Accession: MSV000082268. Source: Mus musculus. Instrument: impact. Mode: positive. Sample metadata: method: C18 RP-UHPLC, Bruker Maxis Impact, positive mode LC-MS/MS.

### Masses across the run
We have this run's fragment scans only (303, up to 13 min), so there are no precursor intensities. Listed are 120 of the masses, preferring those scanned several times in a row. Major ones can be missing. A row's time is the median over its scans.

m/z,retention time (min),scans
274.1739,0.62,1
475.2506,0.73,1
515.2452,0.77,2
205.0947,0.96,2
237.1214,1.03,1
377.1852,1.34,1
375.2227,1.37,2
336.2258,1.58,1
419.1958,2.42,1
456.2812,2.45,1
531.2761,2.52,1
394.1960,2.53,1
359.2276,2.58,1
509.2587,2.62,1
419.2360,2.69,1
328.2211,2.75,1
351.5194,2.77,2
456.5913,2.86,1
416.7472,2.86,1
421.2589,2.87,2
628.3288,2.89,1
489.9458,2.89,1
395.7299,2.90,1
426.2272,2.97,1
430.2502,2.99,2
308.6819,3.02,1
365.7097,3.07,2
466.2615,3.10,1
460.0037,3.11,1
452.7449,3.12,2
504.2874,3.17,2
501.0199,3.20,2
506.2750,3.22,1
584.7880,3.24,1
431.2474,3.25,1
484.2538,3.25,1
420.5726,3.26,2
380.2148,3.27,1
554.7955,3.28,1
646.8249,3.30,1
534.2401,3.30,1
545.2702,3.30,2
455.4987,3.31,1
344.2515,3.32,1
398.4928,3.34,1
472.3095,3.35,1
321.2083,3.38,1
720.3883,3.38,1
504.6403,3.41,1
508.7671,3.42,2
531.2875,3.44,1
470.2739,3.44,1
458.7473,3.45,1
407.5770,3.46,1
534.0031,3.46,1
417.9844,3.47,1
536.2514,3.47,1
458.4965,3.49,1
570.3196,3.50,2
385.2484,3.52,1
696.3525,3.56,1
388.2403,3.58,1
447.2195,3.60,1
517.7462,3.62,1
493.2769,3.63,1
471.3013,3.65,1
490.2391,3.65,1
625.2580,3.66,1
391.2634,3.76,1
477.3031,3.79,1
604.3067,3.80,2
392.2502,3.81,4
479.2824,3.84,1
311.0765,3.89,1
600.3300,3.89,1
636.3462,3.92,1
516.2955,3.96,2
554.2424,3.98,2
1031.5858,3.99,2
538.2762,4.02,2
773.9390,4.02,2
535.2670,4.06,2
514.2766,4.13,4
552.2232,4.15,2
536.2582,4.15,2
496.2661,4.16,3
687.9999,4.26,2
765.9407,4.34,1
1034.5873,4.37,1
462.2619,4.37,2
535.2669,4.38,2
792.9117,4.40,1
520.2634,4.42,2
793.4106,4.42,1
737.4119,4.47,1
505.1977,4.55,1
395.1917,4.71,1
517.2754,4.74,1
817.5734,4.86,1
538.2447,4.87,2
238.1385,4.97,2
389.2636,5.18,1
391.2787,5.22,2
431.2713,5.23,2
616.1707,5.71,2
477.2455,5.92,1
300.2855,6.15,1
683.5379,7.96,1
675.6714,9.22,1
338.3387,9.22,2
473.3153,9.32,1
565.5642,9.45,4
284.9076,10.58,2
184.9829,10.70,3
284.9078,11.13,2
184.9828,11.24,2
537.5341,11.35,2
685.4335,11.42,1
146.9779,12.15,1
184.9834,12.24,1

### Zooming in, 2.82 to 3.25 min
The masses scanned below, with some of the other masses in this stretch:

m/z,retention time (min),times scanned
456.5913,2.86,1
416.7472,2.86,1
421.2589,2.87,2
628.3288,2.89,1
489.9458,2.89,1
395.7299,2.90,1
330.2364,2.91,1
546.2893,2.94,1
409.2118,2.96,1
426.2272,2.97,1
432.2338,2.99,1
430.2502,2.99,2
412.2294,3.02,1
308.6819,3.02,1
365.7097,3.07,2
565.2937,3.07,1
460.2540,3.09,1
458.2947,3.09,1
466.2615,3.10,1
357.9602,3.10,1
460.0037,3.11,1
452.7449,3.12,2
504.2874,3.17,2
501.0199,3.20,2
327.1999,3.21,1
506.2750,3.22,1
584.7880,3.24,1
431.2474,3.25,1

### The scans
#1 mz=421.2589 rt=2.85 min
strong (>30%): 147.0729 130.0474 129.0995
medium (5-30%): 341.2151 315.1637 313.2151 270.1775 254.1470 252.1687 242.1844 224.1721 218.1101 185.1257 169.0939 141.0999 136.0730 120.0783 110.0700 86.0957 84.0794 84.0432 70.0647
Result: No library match. No formula scored well. Fragments with one fitting formula: 86.0957 C5H12N+, 84.0794 C5H10N+, 70.0647 C4H8N+.

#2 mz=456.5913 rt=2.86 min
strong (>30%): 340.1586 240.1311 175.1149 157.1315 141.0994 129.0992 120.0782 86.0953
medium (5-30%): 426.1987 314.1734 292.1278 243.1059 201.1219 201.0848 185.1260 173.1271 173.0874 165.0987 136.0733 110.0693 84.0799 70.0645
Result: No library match. No formula scored well. Fragments with one fitting formula: 86.0953 C5H12N+, 84.0799 C5H10N+, 70.0645 C4H8N+.

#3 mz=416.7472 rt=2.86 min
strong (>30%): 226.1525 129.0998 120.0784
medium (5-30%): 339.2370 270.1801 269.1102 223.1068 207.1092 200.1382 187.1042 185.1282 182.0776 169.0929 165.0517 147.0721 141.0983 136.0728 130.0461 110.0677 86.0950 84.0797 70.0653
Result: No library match. No formula scored well. Fragments with one fitting formula: 86.0950 C5H12N+, 84.0797 C5H10N+, 70.0653 C4H8N+.

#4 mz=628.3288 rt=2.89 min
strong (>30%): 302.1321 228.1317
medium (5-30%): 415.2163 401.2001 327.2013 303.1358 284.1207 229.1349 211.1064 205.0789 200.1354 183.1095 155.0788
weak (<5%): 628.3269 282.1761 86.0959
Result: Ion C27H46N7O10+, likely [M+H]+ of C27H45N7O10; structure open. Estimated probability 0.99.

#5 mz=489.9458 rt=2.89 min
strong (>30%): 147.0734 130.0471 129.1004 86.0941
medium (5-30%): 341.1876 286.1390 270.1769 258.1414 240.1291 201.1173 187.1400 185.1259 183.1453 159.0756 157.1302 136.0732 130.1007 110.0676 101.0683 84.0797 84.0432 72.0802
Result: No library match. No formula scored well. Fragments with one fitting formula: 84.0797 C5H10N+, 72.0802 C4H10N+.

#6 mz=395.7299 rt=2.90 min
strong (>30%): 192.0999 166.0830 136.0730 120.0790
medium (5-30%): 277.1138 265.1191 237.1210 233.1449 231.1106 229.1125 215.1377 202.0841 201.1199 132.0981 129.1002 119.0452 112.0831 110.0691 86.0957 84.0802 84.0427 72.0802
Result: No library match. No formula scored well. Fragments with one fitting formula: 86.0957 C5H12N+, 84.0802 C5H10N+, 72.0802 C4H10N+.

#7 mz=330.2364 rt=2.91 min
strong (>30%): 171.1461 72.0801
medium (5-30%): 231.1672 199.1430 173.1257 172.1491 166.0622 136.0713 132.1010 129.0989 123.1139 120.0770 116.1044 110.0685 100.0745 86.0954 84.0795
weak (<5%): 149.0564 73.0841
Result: The ion is C16H32N3O4+.

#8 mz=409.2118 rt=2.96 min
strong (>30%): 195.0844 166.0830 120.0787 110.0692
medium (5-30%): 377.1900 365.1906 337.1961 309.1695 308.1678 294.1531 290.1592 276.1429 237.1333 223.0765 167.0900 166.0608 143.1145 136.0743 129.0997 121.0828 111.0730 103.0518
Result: Best ion formula, uncertain: C16H33N4O6S+. Another ion of the same compound would help confirm this. Estimated probability 0.73.

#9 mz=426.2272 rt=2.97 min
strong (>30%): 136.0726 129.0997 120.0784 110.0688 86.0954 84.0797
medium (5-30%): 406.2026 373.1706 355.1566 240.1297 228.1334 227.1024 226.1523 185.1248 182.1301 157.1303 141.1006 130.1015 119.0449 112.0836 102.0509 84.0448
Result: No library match. No formula scored well. Fragments with one fitting formula: 86.0954 C5H12N+, 84.0797 C5H10N+, 84.0448 C4H6NO+.

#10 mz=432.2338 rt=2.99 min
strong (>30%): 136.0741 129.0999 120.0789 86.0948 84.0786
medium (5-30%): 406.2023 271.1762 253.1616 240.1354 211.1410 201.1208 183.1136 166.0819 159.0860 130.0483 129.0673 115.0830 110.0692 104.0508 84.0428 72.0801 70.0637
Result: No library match. No formula scored well. Fragments with one fitting formula: 72.0801 C4H10N+, 70.0637 C4H8N+.

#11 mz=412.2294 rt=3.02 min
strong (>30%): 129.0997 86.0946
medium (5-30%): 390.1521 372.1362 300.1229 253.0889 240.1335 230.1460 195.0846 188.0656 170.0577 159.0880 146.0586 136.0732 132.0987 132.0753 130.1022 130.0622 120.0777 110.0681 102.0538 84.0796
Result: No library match. No formula scored well. Fragments with one fitting formula: 102.0538 C4H8NO2+, 84.0796 C5H10N+.

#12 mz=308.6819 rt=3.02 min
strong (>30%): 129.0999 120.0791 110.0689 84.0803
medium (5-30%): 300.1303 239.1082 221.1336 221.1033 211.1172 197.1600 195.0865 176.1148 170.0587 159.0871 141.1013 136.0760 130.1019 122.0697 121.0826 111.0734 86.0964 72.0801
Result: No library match. No formula scored well. Fragments with one fitting formula: 86.0964 C5H12N+, 84.0803 C5H10N+, 72.0801 C4H10N+.

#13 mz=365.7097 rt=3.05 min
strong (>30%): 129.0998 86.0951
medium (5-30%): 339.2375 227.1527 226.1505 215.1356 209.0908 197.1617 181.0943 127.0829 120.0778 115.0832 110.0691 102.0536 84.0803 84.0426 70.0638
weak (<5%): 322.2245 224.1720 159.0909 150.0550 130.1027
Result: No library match. No formula scored well. Fragments with one fitting formula: 102.0536 C4H8NO2+, 86.0951 C5H12N+, 84.0803 C5H10N+, 70.0638 C4H8N+.

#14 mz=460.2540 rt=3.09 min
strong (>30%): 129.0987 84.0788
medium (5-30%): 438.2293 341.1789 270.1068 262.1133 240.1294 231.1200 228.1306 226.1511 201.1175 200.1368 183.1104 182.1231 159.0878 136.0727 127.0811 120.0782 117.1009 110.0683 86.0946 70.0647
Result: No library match. No formula scored well. Fragments with one fitting formula: 117.1009 C5H13N2O+, 70.0647 C4H8N+.

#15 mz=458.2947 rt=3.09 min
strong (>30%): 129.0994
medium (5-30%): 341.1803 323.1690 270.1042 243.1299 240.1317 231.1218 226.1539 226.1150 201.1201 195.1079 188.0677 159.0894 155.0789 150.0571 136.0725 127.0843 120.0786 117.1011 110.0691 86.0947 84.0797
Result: Best ion formula, uncertain: C20H44NO10+. Another ion of the same compound would help confirm this.

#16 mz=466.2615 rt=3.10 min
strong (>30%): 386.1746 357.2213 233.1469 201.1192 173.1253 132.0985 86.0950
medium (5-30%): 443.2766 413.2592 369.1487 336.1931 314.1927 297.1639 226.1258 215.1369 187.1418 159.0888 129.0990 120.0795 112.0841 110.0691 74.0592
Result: Best ion formula, uncertain: C20H37N5NaO6+. Another ion of the same compound would help confirm this. Estimated probability 0.61.

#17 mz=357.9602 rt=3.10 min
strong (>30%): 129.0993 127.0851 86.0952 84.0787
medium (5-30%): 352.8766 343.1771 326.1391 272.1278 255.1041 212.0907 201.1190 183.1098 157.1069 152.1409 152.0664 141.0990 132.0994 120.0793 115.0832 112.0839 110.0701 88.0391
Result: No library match. No formula scored well. Fragments with one fitting formula: 88.0391 C3H6NO2+, 86.0952 C5H12N+.

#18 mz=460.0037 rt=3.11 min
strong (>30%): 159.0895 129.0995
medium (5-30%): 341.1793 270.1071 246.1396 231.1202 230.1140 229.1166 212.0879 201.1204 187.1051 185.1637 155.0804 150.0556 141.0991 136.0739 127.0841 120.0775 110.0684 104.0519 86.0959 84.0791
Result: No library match. No formula scored well. Fragments with one fitting formula: 86.0959 C5H12N+.

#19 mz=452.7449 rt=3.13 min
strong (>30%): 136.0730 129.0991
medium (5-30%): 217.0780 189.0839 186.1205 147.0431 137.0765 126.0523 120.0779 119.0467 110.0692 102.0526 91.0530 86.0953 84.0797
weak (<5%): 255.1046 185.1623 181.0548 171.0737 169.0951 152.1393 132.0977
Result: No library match. No formula scored well. Fragments with one fitting formula: 86.0953 C5H12N+, 84.0797 C5H10N+.

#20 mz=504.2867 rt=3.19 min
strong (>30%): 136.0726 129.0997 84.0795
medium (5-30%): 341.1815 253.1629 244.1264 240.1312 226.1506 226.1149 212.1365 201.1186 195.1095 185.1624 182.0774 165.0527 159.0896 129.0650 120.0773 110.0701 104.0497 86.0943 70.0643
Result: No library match. No formula scored well. Fragments with one fitting formula: 104.0497 C7H6N+, 84.0795 C5H10N+, 70.0643 C4H8N+.

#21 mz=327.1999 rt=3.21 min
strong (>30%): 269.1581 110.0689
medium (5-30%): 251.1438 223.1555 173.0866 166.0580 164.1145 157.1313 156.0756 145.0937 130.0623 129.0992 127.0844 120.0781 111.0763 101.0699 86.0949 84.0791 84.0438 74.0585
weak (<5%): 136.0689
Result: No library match. No formula scored well. Fragments with one fitting formula: 101.0699 C4H9N2O+, 84.0438 C4H6NO+.

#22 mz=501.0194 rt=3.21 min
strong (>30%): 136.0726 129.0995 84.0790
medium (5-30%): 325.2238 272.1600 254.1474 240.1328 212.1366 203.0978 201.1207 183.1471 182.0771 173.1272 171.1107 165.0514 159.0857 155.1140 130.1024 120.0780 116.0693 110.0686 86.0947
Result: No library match. No formula scored well. Fragments with one fitting formula: 116.0693 C5H10NO2+.

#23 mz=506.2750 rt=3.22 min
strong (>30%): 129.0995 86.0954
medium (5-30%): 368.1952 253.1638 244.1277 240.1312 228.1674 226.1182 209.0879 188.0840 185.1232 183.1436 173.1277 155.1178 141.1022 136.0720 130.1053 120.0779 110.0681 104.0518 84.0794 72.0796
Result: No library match. No formula scored well. Fragments with one fitting formula: 86.0954 C5H12N+, 84.0794 C5H10N+, 72.0796 C4H10N+.

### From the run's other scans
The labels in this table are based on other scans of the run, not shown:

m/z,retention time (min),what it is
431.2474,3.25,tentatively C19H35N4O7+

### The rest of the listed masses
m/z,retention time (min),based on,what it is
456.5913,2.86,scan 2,unknown
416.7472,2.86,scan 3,unknown
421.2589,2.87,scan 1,unknown
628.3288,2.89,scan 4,probably C27H45N7O10 [M+H]+
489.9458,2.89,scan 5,unknown
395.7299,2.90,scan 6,unknown
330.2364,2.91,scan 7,probably C16H32N3O4+
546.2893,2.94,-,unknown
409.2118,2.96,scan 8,tentatively C16H33N4O6S+
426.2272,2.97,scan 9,unknown
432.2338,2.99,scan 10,unknown
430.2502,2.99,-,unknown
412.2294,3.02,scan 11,unknown
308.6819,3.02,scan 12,unknown
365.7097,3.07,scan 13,unknown
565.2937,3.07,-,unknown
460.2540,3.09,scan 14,unknown
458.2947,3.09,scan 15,tentatively C20H44NO10+
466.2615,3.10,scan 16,tentatively C20H37N5NaO6+
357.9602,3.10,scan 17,unknown
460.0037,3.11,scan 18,unknown
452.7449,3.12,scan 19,unknown
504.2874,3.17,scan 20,unknown
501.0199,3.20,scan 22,unknown
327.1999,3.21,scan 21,unknown
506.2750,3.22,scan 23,unknown
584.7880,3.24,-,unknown